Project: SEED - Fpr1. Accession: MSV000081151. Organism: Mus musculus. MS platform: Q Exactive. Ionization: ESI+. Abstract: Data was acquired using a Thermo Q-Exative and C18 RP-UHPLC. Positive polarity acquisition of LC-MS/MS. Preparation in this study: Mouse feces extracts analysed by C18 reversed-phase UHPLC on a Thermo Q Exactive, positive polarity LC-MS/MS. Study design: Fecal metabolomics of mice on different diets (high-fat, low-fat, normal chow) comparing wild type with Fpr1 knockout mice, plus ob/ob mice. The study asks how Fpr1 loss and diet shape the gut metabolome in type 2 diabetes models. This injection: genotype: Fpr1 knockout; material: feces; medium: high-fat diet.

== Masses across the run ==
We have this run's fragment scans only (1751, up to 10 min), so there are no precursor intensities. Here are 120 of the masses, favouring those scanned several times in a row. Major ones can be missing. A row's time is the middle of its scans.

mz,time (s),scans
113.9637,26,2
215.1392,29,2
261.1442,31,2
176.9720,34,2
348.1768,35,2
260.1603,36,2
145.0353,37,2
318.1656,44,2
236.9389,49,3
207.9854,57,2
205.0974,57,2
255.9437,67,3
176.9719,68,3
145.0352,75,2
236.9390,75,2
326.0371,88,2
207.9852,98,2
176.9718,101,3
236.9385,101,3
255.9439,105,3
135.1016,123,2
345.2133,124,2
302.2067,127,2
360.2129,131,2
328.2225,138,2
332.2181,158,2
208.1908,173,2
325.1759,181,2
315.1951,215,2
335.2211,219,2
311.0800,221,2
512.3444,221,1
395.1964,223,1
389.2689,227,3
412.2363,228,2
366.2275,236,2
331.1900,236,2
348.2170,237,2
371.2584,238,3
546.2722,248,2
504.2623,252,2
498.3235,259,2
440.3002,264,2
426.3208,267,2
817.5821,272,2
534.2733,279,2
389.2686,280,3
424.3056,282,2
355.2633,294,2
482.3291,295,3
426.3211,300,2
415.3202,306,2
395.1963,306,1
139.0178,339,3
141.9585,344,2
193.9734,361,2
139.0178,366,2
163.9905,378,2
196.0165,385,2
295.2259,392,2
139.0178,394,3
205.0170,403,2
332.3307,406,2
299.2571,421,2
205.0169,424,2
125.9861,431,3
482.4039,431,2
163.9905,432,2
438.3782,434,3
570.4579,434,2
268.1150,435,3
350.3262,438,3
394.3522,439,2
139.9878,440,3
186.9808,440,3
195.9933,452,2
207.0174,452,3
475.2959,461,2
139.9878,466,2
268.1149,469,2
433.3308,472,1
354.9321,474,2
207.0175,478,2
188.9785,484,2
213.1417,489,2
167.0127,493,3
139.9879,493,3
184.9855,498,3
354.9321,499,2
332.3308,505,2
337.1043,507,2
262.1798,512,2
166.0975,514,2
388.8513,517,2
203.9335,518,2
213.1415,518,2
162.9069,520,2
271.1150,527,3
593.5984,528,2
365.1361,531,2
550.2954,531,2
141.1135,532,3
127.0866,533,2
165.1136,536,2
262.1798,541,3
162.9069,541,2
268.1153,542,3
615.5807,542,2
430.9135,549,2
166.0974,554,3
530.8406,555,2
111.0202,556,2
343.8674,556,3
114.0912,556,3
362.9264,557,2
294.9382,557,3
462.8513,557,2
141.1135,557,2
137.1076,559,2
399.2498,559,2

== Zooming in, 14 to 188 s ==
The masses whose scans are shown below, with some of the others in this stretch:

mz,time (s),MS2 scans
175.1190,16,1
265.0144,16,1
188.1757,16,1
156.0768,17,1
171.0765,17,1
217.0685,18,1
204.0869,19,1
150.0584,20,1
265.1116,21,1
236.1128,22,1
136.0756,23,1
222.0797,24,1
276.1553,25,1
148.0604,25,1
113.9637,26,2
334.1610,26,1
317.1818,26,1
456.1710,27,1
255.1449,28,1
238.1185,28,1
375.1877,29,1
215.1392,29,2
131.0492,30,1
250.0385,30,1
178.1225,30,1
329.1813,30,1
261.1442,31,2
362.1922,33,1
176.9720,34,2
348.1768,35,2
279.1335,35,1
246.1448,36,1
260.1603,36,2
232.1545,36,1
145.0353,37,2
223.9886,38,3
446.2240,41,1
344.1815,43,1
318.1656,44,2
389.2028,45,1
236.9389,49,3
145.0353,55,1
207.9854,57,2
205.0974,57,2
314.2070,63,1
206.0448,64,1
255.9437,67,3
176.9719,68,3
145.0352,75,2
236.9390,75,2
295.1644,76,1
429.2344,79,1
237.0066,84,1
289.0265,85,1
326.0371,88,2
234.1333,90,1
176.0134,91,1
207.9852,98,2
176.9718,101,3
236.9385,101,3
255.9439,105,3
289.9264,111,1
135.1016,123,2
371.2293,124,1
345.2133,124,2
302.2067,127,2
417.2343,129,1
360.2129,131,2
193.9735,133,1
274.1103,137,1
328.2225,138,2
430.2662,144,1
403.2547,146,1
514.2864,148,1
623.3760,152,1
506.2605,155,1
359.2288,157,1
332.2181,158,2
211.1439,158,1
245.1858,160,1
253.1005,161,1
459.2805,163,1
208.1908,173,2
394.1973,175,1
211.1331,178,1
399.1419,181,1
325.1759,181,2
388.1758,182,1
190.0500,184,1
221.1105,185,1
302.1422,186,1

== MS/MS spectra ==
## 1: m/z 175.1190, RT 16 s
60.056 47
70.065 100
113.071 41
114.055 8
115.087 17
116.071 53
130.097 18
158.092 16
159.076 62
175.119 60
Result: Arginine, NC(N)=NCCCC(N)C(=O)O; C6H14N4O2, [M+H]+. No standard was run. Confidence 0.93. Class: Carboxylic acids and derivatives.
Peak formulas, by exact mass:
  175.119: C6H15N4O2+ (precursor)
  158.092: C6H12N3O2+
  130.097: C5H12N3O+
  116.071: C5H10NO2+ from *CCCC(N)C(=O)O
  115.087: C5H11N2O+
  114.055: C5H8NO2+
  113.071: C5H9N2O+
  70.065: C4H8N+
Ranked candidates for C6H14N4O2 [M+H]+:
  Arginine, NC(N)=NCCCC(N)C(=O)O: 0.93
  other: 0.07

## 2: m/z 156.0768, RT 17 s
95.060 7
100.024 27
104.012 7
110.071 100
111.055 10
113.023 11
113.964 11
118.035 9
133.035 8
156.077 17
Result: Ion C6H10N3O2+, likely [M+H]+ of C6H9N3O2; structure open. Confidence 0.91. Class: Carboxylic acids and derivatives.
Peak formulas, by exact mass:
  156.077: C6H10N3O2+ (precursor)
  111.055: C5H7N2O+
  110.071: C5H8N3+
  95.060: C5H7N2+
Ranked candidates for C6H9N3O2 [M+H]+:
  histidine, NC(Cc1c[nH]cn1)C(=O)O: 0.38
  Cc1ncc(N)n1CC(=O)O (in silico): 0.04
  3-Imidazolyl-alanine, NC(Cc1ncc[nH]1)C(=O)O: 0.04
  other: 0.54

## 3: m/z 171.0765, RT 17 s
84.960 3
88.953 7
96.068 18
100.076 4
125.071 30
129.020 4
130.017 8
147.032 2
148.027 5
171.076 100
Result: Composition C7H11N2O3+; not identified further. Confidence 1.00. Class: Azoles. May be an in-source fragment.
Peak formulas, by exact mass:
  171.076: C7H11N2O3+ (precursor)
  125.071: C6H9N2O+
  100.076: C5H10NO+

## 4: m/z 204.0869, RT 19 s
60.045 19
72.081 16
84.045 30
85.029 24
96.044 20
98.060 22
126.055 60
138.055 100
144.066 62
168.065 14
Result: Composition C8H14NO5+; not identified further. Confidence 1.00. Class: Organooxygen compounds. May be an in-source fragment.
Peak formulas, by exact mass:
  168.065: C8H10NO3+
  144.066: C6H10NO3+
  138.055: C7H8NO2+
  126.055: C6H8NO2+
  98.060: C5H8NO+
  96.044: C5H6NO+
  85.029: C4H5O2+
  84.045: C4H6NO+
  72.081: C4H10N+
  60.045: C2H6NO+

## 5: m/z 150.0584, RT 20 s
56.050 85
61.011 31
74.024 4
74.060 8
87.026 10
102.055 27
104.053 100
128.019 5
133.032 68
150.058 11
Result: Methionine, C5H11NO2S, [M+H]+, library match (level 2). SMILES CSCCC(N)C(=O)O. Compound class: Carboxylic acids and derivatives.
Peak formulas, by exact mass:
  150.058: C5H12NO2S+ (precursor)
  133.032: C5H9O2S+
  104.053: C4H10NS+
  102.055: C4H8NO2+
  87.026: C4H7S+
  74.060: C3H8NO+
  74.024: C2H4NO2+
  61.011: C2H5S+
  56.050: C3H6N+

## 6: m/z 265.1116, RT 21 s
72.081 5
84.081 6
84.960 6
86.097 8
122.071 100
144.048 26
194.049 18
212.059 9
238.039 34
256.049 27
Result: Composition C12H17N4OS+; not identified further. Confidence 1.00. Class: Diazines.
Peak formulas, by exact mass:
  144.048: C6H10NOS+
  122.071: C6H8N3+
  86.097: C5H12N+
  84.081: C5H10N+
  72.081: C4H10N+

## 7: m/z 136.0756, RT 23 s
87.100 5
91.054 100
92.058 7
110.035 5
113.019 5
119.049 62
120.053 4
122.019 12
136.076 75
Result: Composition C8H10NO+; not identified further. Confidence 1.00.
Peak formulas, by exact mass:
  136.076: C8H10NO+ (precursor)
  119.049: C8H7O+
  91.054: C7H7+

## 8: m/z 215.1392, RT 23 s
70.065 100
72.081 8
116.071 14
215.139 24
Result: Ion C10H19N2O3+, likely [M+H]+ of C10H18N2O3; structure open. Confidence 0.99. Class: Carboxylic acids and derivatives.
Peak formulas, by exact mass:
  215.139: C10H19N2O3+ (precursor)
  116.071: C5H10NO2+
  72.081: C4H10N+
  70.065: C4H8N+

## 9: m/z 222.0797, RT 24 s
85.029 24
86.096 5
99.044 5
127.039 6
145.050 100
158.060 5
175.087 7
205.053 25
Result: Composition C8H16NO4S+; not identified further. Confidence 0.97.
Peak formulas, by exact mass:
  205.053: C8H13O4S+
  145.050: C6H9O4+
  127.039: C6H7O3+
  99.044: C5H7O2+
  85.029: C4H5O2+

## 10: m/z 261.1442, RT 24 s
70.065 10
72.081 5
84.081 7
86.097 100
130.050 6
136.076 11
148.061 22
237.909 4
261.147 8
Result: Ion C11H21N2O5+, likely [M+H]+ of C11H20N2O5; structure open. Confidence 1.00. Class: Carboxylic acids and derivatives.
Peak formulas, by exact mass:
  261.147: C11H21N2O5+ (precursor)
  148.061: C5H10NO4+
  136.076: C8H10NO+
  130.050: C5H8NO3+
  86.097: C5H12N+
  84.081: C5H10N+
  72.081: C4H10N+
  70.065: C4H8N+
Ranked candidates for C11H20N2O5 [M+H]+:
  Leu-Glu, CC(C)CC(N)C(=O)NC(CCC(=O)O)C(=O)O: 0.20
  other: 0.80

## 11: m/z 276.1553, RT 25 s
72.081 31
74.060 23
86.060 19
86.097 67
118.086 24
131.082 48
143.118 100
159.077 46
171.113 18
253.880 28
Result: Ion C11H22N3O5+, likely [M+H]+ of C11H21N3O5; structure open. Confidence 0.97.
Peak formulas, by exact mass:
  171.113: C8H15N2O2+
  159.077: C6H11N2O3+
  143.118: C7H15N2O+
  131.082: C5H11N2O2+
  118.086: C5H12NO2+
  86.097: C5H12N+
  86.060: C4H8NO+
  74.060: C3H8NO+
  72.081: C4H10N+
Ranked candidates for C11H21N3O5 [M+H]+:
  Gly-Thr-Val, CC(C)C(NC(=O)C(NC(=O)CN)C(C)O)C(=O)O: 0.29
  Ser-Ala-Val, CC(NC(=O)C(N)CO)C(=O)NC(C(=O)O)C(C)C: 0.13
  Ala-Ser-Val, CC(N)C(=O)NC(CO)C(=O)NC(C(=O)O)C(C)C: 0.03
  other: 0.55

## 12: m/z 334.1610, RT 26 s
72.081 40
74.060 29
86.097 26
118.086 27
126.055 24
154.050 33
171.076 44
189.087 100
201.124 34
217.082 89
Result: [M+H]+ of C13H23N3O7; a weak lead is Ser-Glu-Val, CC(C)C(NC(=O)C(CCC(=O)O)NC(=O)C(N)CO)C(=O)O or something close to it. Confidence 0.50.
Peak formulas, by exact mass:
  217.082: C8H13N2O5+
  201.124: C9H17N2O3+
  189.087: C7H13N2O4+
  171.076: C7H11N2O3+
  154.050: C7H8NO3+
  126.055: C6H8NO2+
  118.086: C5H12NO2+
  86.097: C5H12N+
  74.060: C3H8NO+
  72.081: C4H10N+
Ranked candidates for C13H23N3O7 [M+H]+:
  Ser-Glu-Val, CC(C)C(NC(=O)C(CCC(=O)O)NC(=O)C(N)CO)C(=O)O: 0.23
  Asp-Thr-Val, CC(C)C(NC(=O)C(NC(=O)C(N)CC(=O)O)C(C)O)C(=O)O: 0.04
  other: 0.73

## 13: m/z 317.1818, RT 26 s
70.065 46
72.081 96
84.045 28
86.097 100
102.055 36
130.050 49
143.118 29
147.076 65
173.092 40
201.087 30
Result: Ion C13H25N4O5+, likely [M+H]+ of C13H24N4O5; structure open. Confidence 0.95.
Peak formulas, by exact mass:
  201.087: C8H13N2O4+
  173.092: C7H13N2O3+
  147.076: C5H11N2O3+
  143.118: C7H15N2O+
  130.050: C5H8NO3+
  102.055: C4H8NO2+
  86.097: C5H12N+
  84.045: C4H6NO+
  72.081: C4H10N+
  70.065: C4H8N+

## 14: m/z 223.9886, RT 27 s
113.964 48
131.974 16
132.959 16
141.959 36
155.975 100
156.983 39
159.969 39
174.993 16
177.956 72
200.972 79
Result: Likely inorganic or metal-containing ion. Confidence 0.80.

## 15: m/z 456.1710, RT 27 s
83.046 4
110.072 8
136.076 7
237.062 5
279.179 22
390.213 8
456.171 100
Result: Ion C17H31N5NaO4S2+, likely [M+Na]+ of C17H31N5O4S2; structure open. This ion alone may not settle the call. Confidence 0.81.
Peak formulas, by exact mass:
  456.171: C17H31N5NaO4S2+ (precursor)
  279.179: C12H24N4NaO2+
  136.076: C8H10NO+
  110.072: C5H8N3+

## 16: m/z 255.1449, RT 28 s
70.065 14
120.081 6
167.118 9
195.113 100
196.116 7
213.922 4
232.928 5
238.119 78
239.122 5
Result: Ion C11H19N4O3+, likely [M+H]+ of C11H18N4O3; structure open. Confidence 0.80.
Peak formulas, by exact mass:
  238.119: C11H16N3O3+
  195.113: C10H15N2O2+
  167.118: C9H15N2O+
  120.081: C8H10N+
  70.065: C4H8N+
Ranked candidates for C11H18N4O3 [M+H]+:
  NC(=O)NCCCC1NC(=O)C2CCCN2C1=O (in silico): 0.20
  other: 0.80

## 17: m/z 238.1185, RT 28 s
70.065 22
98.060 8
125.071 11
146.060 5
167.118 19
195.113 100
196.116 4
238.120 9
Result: Elutes with scan 16, and the two masses fit one molecule, C11H18N4O3, as [M+H]+ there and [M+H-NH3]+ here. So this ion is probably C11H16N3O3+.
Peak formulas, by exact mass:
  238.120: C11H16N3O3+ (precursor)
  195.113: C10H15N2O2+
  167.118: C9H15N2O+
  146.060: C9H8NO+
  125.071: C6H9N2O+
  98.060: C5H8NO+
  70.065: C4H8N+

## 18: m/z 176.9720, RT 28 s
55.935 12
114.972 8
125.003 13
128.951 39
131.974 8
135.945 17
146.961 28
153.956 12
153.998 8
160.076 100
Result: Likely iron adduct ion: FeC3H7NO4+. Confidence 0.90.

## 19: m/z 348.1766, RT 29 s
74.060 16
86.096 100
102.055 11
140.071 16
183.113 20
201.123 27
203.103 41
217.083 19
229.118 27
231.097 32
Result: Ion C14H26N3O7+, likely [M+H]+ of C14H25N3O7; structure open. Confidence 0.96. Class: Polypeptides.
Peak formulas, by exact mass:
  231.097: C9H15N2O5+
  229.118: C10H17N2O4+
  217.083: C8H13N2O5+
  203.103: C8H15N2O4+
  201.123: C9H17N2O3+
  183.113: C9H15N2O2+
  140.071: C7H10NO2+
  102.055: C4H8NO2+
  86.096: C5H12N+
  74.060: C3H8NO+
Ranked candidates for C14H25N3O7 [M+H]+:
  Leu-Ser-Glu, CC(C)CC(N)C(=O)NC(CO)C(=O)NC(CCC(=O)O)C(=O)O: 0.14
  other: 0.86

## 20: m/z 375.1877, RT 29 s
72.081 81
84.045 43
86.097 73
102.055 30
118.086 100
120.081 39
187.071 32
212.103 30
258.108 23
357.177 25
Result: [M+H]+ of C15H26N4O7; a weak lead is Gln-Val-Glu, CC(C)C(NC(=O)C(N)CCC(N)=O)C(=O)NC(CCC(=O)O)C(=O)O or something close to it. Confidence 0.52.
Peak formulas, by exact mass:
  357.177: C15H25N4O6+
  258.108: C10H16N3O5+
  212.103: C9H14N3O3+
  187.071: C7H11N2O4+
  120.081: C8H10N+
  118.086: C5H12NO2+
  102.055: C4H8NO2+
  86.097: C5H12N+
  84.045: C4H6NO+
  72.081: C4H10N+

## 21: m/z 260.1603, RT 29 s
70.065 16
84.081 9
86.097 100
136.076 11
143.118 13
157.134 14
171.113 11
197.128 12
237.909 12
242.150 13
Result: Ion C11H22N3O4+, likely [M+H]+ of C11H21N3O4; structure open. Confidence 0.96.
Peak formulas, by exact mass:
  242.150: C11H20N3O3+
  197.128: C10H17N2O2+
  171.113: C8H15N2O2+
  157.134: C8H17N2O+
  143.118: C7H15N2O+
  136.076: C8H10NO+
  86.097: C5H12N+
  84.081: C5H10N+
  70.065: C4H8N+

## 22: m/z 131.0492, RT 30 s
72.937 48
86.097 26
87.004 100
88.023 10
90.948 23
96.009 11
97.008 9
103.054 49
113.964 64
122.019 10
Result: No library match. No confident formula. Losses from the precursor: CO to 103.054. Fragments with one fitting formula: 103.054 C8H7+.

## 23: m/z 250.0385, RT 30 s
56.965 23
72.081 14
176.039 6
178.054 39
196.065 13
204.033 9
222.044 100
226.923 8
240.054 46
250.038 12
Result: Likely calcium adduct ion: CaC10H12NO4+. Confidence 0.94.

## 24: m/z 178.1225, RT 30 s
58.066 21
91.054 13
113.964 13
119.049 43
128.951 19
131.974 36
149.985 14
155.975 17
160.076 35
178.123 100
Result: Ion formula probably C11H16NO+.

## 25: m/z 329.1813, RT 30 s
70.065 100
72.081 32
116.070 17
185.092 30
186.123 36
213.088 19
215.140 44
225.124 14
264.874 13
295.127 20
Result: Ion C14H25N4O5+, likely [M+H]+ of C14H24N4O5; structure open. Confidence 0.96.
Peak formulas, by exact mass:
  225.124: C11H17N2O3+
  215.140: C10H19N2O3+
  213.088: C9H13N2O4+
  186.123: C8H16N3O2+
  185.092: C8H13N2O3+
  116.070: C5H10NO2+
  72.081: C4H10N+
  70.065: C4H8N+
Ranked candidates for C14H24N4O5 [M+H]+:
  Asn-Val-Pro, CC(C)C(NC(=O)C(N)CC(N)=O)C(=O)N1CCCC1C(=O)O: 0.48
  other: 0.52

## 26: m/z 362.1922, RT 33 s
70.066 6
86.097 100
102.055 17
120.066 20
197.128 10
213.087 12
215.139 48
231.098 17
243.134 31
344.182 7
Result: Ion C15H28N3O7+, likely [M+H]+ of C15H27N3O7; structure open. Confidence 1.00. Class: Polypeptides.
Peak formulas, by exact mass:
  344.182: C15H26N3O6+
  243.134: C11H19N2O4+
  231.098: C9H15N2O5+
  215.139: C10H19N2O3+
  213.087: C9H13N2O4+
  197.128: C10H17N2O2+
  120.066: C4H10NO3+
  102.055: C4H8NO2+
  86.097: C5H12N+
  70.066: C4H8N+
Ranked candidates for C15H27N3O7 [M+H]+:
  Ile-Glu-Thr, CCC(C)C(N)C(=O)NC(CCC(=O)O)C(=O)NC(C(=O)O)C(C)O: 0.25
  Leu-Glu-Thr, CC(C)CC(N)C(=O)NC(CCC(=O)O)C(=O)NC(C(=O)O)C(C)O: 0.05
  other: 0.70

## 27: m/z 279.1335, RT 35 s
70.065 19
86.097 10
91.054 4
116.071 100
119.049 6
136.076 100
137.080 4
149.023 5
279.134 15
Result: Neutral formula C14H18N2O4 ([M+H]+); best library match tyrosyl-proline, SMILES C1CC(C(=O)O)N(C(=O)C(N)Cc2ccc(O)cc2)C1. Class: Organic acids and derivatives / Carboxylic acids and derivatives.
Peak formulas, by exact mass:
  279.134: C14H19N2O4+ (precursor)
  149.023: C8H5O3+
  136.076: C8H10NO+ tyrosine immonium
  119.049: C8H7O+
  116.071: C5H10NO2+ from *N1CCCC1C(=O)O
  91.054: C7H7+ benzyl/tropylium
  86.097: C5H12N+
  70.065: C4H8N+ pyrrolinium (proline/pyrrolidine immonium)

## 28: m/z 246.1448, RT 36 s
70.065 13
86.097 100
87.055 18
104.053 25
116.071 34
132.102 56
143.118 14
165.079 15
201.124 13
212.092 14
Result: Ion C10H20N3O4+, likely [M+H]+ of C10H19N3O4; structure open. Confidence 0.99. Class: Carboxylic acids and derivatives.
Peak formulas, by exact mass:
  201.124: C9H17N2O3+
  165.079: C9H11NO2+•
  143.118: C7H15N2O+
  132.102: C6H14NO2+
  116.071: C5H10NO2+
  87.055: C3H7N2O+
  86.097: C5H12N+
  70.065: C4H8N+
Ranked candidates for C10H19N3O4 [M+H]+:
  Gly-Gly-Ile, CCC(C)C(NC(=O)CNC(=O)CN)C(=O)O: 0.11
  Gly-Gly-Leu, CC(C)CC(NC(=O)CNC(=O)CN)C(=O)O: 0.07
  other: 0.82

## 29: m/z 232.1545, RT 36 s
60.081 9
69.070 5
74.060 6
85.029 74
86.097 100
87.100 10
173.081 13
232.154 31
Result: Lipid: CAR 4:0 (C11H21NO4, [M+H]+).
Peak formulas, by exact mass:
  232.154: C11H22NO4+ (precursor)
  173.081: C8H13O4+
  86.097: C5H12N+
  85.029: C4H5O2+
  74.060: C3H8NO+
  69.070: C5H9+
  60.081: C3H10N+

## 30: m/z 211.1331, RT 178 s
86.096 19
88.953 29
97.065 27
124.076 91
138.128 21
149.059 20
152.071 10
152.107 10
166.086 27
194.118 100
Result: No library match. No confident formula. Fragments with one fitting formula: 152.107 C9H14NO+, 152.071 C8H10NO2+, 138.128 C9H16N+, 97.065 C6H9O+, 86.096 C5H12N+.

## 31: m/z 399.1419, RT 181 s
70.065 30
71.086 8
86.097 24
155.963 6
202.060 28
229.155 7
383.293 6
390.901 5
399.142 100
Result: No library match. No confident formula. Fragments with one fitting formula: 86.097 C5H12N+, 71.086 C5H11+, 70.065 C4H8N+.

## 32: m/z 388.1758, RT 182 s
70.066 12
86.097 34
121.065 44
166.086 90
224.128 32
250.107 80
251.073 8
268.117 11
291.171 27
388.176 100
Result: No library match. No confident formula. Fragments with one fitting formula: 121.065 C8H9O+, 86.097 C5H12N+, 70.066 C4H8N+.

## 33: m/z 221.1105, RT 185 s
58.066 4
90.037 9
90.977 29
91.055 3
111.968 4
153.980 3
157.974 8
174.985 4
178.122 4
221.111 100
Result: Composition C12H17N2S+; not identified further.

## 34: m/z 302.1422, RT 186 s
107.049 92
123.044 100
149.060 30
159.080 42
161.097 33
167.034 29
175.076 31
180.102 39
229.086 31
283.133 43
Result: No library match. No confident formula. Fragments with one fitting formula: 123.044 C7H7O2+, 107.049 C7H7O+.

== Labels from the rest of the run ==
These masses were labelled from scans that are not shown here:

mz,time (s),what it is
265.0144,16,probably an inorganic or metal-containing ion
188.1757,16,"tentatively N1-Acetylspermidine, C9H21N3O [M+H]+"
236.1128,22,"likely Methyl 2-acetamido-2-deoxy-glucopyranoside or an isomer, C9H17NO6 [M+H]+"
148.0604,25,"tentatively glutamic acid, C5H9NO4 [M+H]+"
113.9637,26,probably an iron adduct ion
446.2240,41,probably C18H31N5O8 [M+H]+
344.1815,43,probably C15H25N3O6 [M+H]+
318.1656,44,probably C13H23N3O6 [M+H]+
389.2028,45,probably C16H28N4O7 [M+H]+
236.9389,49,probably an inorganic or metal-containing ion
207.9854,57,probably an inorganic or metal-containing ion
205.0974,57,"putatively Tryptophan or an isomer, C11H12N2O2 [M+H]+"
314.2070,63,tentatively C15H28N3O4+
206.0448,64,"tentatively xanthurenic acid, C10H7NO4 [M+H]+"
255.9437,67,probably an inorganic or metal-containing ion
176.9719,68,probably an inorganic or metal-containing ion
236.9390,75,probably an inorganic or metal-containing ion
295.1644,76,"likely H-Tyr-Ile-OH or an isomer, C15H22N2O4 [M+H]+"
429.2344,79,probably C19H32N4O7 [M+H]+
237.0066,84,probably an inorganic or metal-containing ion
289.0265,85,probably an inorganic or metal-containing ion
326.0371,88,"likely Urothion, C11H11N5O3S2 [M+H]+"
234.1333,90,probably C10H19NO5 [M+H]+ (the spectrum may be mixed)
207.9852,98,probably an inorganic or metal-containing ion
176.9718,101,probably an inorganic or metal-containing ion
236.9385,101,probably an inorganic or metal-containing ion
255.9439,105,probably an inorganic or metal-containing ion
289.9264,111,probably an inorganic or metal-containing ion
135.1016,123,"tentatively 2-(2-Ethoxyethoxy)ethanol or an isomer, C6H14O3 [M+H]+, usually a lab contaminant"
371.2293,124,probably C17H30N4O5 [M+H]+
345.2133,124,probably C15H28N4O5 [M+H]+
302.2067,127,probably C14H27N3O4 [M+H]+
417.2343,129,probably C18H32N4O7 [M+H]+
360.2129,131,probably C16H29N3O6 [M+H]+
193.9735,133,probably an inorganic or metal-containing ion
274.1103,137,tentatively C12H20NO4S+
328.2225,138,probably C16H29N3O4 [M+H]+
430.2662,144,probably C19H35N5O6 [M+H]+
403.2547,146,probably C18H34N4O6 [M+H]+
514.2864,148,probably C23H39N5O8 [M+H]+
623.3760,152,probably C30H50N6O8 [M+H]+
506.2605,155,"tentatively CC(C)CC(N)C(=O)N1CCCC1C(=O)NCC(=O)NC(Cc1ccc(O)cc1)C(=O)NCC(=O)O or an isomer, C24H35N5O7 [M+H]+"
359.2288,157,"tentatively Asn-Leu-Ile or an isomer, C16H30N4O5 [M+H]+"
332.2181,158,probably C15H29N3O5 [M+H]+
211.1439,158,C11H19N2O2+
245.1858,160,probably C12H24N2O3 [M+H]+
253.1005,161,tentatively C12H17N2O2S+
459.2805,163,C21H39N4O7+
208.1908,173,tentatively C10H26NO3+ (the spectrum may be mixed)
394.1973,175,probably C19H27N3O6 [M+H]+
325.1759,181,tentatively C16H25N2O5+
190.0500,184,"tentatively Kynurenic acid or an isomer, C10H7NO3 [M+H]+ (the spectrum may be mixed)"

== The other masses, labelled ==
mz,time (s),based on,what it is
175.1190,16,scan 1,"Arginine, C6H14N4O2 [M+H]+"
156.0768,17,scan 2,probably C6H9N3O2 [M+H]+
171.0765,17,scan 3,C7H11N2O3+
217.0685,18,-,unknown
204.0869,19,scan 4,C8H14NO5+
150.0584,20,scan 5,"putatively Methionine, C5H11NO2S [M+H]+"
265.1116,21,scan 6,C12H17N4OS+
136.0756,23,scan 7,C8H10NO+
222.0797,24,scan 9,C8H16NO4S+
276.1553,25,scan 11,probably C11H21N3O5 [M+H]+
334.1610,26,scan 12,"tentatively Ser-Glu-Val or an isomer, C13H23N3O7 [M+H]+"
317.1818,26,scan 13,probably C13H24N4O5 [M+H]+
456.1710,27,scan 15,probably C17H31N5O4S2 [M+Na]+
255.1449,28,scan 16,probably C11H18N4O3 [M+H]+
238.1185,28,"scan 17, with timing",probably [M+H-NH3]+ of the molecule that gives 255.1449 (C11H18N4O3)
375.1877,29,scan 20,"tentatively Gln-Val-Glu or an isomer, C15H26N4O7 [M+H]+"
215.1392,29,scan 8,probably C10H18N2O3 [M+H]+
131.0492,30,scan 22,unknown
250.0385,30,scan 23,probably a calcium adduct ion
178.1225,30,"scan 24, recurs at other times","tentatively C11H16NO+ (perhaps background, or a peak's tail)"
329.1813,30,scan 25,probably C14H24N4O5 [M+H]+
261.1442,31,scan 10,probably C11H20N2O5 [M+H]+
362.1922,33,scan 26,probably C15H27N3O7 [M+H]+
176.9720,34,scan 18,probably an iron adduct ion
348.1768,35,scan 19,probably C14H25N3O7 [M+H]+
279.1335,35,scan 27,"putatively tyrosyl-proline, C14H18N2O4 [M+H]+"
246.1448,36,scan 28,probably C10H19N3O4 [M+H]+
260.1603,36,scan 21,probably C11H21N3O4 [M+H]+
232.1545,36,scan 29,"CAR 4:0, C11H21NO4 [M+H]+"
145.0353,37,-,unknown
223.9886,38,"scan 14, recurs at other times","probably an inorganic or metal-containing ion (perhaps background, or a peak's tail)"
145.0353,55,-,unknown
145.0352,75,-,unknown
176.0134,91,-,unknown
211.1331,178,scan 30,unknown
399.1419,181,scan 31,unknown
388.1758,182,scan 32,unknown
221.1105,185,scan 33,probably C12H17N2S+
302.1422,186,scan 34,unknown

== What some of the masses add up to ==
- At 28 s, 2 masses probably come from one molecule, C11H18N4O3: 255.1449 [M+H]+ and 238.1185 [M+H-NH3]+.